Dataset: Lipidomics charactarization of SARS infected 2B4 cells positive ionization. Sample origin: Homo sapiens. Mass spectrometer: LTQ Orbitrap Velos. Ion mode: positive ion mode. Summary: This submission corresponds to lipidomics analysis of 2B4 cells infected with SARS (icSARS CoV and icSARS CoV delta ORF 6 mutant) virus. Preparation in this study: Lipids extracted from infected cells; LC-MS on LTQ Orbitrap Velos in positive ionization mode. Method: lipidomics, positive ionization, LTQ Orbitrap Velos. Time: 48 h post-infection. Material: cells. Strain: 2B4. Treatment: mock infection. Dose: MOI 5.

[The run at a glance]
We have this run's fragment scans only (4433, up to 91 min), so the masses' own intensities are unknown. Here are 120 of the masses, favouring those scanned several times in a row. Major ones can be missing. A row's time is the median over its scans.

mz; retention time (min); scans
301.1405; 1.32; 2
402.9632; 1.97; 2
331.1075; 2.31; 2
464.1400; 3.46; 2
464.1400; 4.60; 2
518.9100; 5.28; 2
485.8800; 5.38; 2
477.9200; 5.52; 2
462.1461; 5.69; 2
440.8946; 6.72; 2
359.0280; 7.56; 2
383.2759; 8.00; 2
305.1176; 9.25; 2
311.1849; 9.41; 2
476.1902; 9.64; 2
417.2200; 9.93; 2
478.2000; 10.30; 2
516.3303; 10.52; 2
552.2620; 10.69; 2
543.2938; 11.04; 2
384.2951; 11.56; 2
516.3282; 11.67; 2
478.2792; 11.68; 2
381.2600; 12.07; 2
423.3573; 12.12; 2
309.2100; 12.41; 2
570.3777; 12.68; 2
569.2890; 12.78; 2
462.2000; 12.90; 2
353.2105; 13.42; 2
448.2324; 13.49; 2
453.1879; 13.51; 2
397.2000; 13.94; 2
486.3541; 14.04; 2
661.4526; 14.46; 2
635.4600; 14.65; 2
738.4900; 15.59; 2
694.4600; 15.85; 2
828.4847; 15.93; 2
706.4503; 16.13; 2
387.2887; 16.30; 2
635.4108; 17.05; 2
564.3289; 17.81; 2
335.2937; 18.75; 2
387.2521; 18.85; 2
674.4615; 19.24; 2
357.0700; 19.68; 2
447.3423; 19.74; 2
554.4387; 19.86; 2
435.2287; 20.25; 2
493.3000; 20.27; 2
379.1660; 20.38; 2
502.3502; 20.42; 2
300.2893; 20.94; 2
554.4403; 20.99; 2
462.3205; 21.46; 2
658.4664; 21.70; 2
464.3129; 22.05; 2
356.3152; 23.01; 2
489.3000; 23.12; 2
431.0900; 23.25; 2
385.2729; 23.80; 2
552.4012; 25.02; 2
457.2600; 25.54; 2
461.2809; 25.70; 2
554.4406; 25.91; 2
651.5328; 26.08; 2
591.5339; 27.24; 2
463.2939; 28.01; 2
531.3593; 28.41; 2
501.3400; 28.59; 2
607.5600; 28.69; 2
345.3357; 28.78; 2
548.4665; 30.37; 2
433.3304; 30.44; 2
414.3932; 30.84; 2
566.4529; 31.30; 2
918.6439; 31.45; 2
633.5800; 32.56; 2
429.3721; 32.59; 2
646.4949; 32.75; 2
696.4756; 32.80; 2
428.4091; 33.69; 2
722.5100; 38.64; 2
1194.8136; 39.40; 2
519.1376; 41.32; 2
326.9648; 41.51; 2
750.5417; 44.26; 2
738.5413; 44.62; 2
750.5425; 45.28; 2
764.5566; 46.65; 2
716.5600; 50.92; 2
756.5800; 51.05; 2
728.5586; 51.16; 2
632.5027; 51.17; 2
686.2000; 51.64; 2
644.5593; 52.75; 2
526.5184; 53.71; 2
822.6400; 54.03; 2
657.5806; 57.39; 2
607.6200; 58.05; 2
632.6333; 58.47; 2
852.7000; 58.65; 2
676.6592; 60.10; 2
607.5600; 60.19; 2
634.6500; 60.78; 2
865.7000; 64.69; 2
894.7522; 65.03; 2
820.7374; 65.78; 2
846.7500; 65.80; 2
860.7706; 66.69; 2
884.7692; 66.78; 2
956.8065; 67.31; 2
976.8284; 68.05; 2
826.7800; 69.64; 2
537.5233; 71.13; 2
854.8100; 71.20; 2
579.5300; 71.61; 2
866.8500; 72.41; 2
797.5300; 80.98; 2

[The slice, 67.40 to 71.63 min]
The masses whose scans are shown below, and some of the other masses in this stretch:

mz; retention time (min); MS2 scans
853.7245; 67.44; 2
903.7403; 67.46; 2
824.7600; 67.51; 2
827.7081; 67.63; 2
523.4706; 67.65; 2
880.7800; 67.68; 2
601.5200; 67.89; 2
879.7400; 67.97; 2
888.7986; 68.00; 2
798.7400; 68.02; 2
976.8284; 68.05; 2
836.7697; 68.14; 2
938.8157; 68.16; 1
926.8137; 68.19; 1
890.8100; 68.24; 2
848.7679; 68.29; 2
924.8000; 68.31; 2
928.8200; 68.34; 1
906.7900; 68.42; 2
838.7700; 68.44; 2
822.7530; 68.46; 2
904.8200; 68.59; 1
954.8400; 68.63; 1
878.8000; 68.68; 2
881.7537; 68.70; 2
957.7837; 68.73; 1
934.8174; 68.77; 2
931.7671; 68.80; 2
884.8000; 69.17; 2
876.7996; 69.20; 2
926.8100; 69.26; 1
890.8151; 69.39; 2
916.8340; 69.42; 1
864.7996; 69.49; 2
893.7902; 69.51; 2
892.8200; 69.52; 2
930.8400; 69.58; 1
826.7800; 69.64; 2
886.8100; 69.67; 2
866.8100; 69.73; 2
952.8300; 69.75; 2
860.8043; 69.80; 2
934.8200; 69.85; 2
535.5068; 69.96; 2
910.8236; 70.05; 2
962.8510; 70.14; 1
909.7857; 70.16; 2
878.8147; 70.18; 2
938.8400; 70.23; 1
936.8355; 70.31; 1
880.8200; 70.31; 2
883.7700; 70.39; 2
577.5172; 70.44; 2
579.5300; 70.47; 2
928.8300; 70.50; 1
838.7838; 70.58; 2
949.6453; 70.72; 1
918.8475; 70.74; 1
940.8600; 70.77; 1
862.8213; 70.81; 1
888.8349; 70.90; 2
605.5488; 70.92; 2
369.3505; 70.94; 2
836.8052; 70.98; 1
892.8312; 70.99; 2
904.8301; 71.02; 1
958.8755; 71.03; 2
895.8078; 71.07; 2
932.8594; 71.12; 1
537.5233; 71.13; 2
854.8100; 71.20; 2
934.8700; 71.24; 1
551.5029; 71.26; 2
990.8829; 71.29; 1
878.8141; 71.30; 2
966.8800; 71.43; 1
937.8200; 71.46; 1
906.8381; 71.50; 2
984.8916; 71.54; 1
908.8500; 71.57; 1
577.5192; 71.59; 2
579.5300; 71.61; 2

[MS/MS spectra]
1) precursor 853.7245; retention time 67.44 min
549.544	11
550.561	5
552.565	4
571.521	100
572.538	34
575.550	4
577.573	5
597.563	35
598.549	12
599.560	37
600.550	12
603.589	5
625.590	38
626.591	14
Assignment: The ion is C53H98NaO6+. A better scan would help confirm this.

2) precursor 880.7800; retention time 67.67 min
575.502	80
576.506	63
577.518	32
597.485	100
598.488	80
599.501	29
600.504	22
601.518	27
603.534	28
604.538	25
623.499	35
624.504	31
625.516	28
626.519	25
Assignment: No formula scored well. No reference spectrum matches.

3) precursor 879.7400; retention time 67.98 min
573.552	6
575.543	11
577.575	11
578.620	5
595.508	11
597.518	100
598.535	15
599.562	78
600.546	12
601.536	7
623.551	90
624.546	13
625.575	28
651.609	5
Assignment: The ion is C55H100NaO6+. A better scan would help confirm this.

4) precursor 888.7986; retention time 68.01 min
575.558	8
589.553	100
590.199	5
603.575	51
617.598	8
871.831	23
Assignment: Ion formula probably C56H106NO6+.

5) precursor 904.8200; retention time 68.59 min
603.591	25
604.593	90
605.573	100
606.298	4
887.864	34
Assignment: Ion formula probably C57H108NO6+. The selected precursor is its M+2 isotope peak.

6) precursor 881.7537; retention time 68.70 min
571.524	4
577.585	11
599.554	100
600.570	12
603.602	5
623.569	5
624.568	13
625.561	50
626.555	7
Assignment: The ion is C55H102NaO6+. A better scan would help confirm this.

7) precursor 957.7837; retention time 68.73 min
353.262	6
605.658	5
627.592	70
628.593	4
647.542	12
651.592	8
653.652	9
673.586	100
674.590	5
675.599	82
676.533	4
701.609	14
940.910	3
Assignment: C61H106NaO6+; most likely C61H106O6 as [M+Na]+. No structure assigned. A better scan would help confirm this.

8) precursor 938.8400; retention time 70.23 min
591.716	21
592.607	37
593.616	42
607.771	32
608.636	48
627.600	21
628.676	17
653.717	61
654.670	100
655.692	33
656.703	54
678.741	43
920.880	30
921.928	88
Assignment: Ion formula probably C61H110NO5+. The selected precursor is its M+2 isotope peak.

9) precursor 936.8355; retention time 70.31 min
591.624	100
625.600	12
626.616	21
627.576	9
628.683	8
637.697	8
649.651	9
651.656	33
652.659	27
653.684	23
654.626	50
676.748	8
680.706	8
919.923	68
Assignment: Ion formula probably C61H110NO5+.

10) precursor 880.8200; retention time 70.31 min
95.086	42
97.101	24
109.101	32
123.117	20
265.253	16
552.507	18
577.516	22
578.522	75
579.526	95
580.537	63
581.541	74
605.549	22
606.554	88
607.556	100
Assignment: Ion formula probably C55H108NO6+. The selected precursor is its M+2 isotope peak.

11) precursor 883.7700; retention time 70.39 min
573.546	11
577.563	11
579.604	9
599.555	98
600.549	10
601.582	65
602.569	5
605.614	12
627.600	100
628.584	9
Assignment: The ion is C55H104NaO6+. A better scan would help confirm this.

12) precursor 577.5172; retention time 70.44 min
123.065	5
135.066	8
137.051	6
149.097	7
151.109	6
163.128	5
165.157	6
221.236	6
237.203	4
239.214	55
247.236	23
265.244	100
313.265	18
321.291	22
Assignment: The ion is C37H69O4+. A better scan would help confirm this. Much of the strong signal is not assigned to this ion.

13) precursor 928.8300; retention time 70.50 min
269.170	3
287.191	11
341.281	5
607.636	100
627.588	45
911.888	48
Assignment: Ion formula probably C59H110NO6+. A better scan would help confirm this.

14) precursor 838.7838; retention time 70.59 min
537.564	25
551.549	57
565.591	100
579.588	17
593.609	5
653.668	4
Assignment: C52H104NO6+; most likely C52H100O6 as [M+NH4]+. No structure assigned.

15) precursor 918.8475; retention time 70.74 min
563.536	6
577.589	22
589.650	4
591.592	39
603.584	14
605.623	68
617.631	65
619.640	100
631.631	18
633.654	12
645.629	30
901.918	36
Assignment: Ion formula probably C58H112NO6+.

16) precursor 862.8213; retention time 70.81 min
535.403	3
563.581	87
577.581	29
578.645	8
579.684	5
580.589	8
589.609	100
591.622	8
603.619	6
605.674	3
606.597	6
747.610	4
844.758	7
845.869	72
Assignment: Ion formula probably C55H108NO5+. A better scan would help confirm this.

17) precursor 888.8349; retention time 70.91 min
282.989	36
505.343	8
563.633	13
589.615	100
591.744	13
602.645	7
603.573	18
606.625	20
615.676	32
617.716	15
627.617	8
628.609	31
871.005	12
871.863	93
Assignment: Ion formula probably C57H110NO5+.

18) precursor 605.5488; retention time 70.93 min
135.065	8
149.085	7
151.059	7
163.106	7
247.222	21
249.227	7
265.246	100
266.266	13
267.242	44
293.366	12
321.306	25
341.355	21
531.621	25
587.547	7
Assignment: Ion formula probably C39H73O4+. Much of the strong signal is not assigned to this ion.

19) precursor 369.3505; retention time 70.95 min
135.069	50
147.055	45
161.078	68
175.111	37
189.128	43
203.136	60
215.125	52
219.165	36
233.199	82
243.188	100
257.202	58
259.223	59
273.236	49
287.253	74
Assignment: The ion is C27H45+. A better scan would help confirm this. Much of the strong signal is not assigned to this ion.

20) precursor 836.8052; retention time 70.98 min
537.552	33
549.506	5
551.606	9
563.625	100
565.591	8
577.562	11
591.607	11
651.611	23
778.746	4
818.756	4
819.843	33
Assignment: Ion formula probably C53H106NO5+. A better scan would help confirm this.

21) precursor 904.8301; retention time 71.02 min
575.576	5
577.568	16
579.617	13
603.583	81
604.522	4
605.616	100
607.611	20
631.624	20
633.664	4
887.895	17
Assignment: Ion formula probably C57H110NO6+.

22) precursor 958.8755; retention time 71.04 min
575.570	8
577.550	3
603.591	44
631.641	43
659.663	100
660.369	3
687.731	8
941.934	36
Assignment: The ion is C61H116NO6+. A better scan would help confirm this.

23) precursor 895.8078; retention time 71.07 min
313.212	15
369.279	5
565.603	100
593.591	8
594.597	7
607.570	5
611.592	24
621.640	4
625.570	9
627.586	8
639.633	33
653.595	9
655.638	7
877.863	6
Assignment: The ion is C59H107O5+. A better scan would help confirm this. Much of the strong signal is not assigned to this ion.

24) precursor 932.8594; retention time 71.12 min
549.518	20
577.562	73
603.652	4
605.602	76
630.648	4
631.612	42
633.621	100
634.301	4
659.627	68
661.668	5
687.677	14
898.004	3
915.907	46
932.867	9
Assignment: The ion is C59H114NO6+. A better scan would help confirm this.

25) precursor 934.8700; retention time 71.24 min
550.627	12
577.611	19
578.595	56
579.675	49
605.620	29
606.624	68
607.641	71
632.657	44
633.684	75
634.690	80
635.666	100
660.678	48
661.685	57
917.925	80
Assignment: The ion is C59H114NO6+. The selected precursor is its M+2 isotope peak.

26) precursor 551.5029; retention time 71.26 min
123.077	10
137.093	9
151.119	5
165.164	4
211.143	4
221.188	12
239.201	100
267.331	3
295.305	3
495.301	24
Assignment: The ion is C35H67O4+. A better scan would help confirm this.

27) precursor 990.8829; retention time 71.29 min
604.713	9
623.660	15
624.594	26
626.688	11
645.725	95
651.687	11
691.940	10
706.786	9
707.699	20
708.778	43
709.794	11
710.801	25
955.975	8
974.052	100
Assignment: Ion formula probably C65H116NO5+. This ion alone may not settle the call.

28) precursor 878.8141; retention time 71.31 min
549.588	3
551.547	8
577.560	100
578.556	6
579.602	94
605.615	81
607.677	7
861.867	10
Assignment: Ion formula probably C55H108NO6+. A better scan would help confirm this.

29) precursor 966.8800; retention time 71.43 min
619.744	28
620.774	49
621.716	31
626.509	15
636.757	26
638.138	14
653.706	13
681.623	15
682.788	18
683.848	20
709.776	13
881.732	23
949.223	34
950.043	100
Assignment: Ion formula probably C63H116NO5+. This ion alone may not settle the call.

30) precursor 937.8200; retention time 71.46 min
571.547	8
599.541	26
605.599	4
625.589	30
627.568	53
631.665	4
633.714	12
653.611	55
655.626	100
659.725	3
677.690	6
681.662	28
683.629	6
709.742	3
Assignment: Ion formula probably C61H109O6+. A better scan would help confirm this.

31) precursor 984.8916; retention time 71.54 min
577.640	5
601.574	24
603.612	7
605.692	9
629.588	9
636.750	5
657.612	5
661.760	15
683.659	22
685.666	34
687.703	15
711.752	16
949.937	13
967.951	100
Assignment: Ion formula probably C63H118NO6+.

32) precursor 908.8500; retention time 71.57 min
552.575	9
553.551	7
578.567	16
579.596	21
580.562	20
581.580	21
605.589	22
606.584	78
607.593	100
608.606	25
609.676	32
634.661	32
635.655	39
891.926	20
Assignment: Ion formula probably C57H112NO6+. The selected precursor is its M+2 isotope peak.

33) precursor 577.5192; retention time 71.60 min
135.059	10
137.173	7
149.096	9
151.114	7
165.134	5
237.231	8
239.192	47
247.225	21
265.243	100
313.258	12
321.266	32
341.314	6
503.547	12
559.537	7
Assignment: The ion is C37H69O4+. A better scan would help confirm this. Much of the strong signal is not assigned to this ion.

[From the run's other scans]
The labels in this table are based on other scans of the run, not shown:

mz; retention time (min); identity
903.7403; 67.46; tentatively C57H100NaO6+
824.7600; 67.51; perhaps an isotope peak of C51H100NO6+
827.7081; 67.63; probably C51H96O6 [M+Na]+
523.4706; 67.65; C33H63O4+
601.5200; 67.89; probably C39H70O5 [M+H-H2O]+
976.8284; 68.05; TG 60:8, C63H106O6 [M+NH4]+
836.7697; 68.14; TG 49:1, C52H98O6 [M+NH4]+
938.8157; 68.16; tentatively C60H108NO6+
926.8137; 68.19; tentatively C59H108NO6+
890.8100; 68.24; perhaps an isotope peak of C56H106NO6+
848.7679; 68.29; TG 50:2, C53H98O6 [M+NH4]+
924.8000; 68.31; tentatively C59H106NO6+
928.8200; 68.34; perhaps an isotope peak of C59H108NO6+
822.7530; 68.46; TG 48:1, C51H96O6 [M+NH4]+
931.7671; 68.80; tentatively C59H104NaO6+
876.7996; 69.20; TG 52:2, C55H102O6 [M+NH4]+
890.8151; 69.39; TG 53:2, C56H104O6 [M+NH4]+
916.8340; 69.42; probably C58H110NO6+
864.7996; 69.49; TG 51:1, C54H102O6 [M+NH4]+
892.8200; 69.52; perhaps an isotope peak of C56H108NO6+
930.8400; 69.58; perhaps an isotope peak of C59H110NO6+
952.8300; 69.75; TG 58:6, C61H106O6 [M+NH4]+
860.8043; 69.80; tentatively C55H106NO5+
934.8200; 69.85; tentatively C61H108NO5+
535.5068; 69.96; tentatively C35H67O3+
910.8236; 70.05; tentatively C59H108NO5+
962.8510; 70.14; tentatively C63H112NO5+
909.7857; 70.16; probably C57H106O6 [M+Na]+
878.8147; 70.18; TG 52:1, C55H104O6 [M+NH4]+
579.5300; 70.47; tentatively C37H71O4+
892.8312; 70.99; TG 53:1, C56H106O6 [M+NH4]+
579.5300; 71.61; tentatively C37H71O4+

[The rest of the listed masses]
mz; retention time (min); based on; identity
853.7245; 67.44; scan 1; probably C53H98NaO6+
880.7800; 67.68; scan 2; not assigned
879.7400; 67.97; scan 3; probably C55H100NaO6+
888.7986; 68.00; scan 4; tentatively C56H106NO6+
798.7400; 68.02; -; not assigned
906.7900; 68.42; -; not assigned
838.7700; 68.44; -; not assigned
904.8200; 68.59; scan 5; perhaps an isotope peak of C57H108NO6+
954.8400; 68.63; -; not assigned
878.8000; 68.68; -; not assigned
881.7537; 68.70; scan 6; probably C55H102NaO6+
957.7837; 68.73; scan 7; probably C61H106O6 [M+Na]+
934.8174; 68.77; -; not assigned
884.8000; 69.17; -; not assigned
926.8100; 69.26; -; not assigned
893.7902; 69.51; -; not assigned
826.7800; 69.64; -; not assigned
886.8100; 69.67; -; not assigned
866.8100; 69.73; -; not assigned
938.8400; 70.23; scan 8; perhaps an isotope peak of C61H110NO5+
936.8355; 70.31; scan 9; tentatively C61H110NO5+
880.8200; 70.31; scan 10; perhaps an isotope peak of C55H108NO6+
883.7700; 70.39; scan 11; probably C55H104NaO6+
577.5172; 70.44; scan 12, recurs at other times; probably C37H69O4+ (the spectrum may be mixed) (perhaps background, or a peak's tail)
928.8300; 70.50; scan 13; tentatively C59H110NO6+
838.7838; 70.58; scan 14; probably C52H100O6 [M+NH4]+
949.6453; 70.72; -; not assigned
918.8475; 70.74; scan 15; tentatively C58H112NO6+
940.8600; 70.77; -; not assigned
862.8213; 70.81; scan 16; tentatively C55H108NO5+
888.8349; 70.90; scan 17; tentatively C57H110NO5+
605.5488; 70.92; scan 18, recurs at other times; tentatively C39H73O4+ (the spectrum may be mixed) (perhaps background, or a peak's tail)
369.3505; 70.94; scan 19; probably C27H45+ (the spectrum may be mixed)
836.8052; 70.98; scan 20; tentatively C53H106NO5+
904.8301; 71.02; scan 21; tentatively C57H110NO6+
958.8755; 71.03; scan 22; probably C61H116NO6+
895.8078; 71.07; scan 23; probably C59H107O5+ (the spectrum may be mixed)
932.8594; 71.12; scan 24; probably C59H114NO6+
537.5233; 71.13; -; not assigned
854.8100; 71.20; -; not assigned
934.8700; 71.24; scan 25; perhaps an isotope peak of C59H114NO6+
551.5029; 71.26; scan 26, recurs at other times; probably C35H67O4+ (perhaps background, or a peak's tail)
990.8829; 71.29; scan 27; tentatively C65H116NO5+
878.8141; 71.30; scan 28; tentatively C55H108NO6+
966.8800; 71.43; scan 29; tentatively C63H116NO5+
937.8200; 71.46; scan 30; tentatively C61H109O6+
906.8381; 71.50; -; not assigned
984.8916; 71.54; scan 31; tentatively C63H118NO6+
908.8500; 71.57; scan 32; perhaps an isotope peak of C57H112NO6+
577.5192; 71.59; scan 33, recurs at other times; probably C37H69O4+ (the spectrum may be mixed) (perhaps background, or a peak's tail)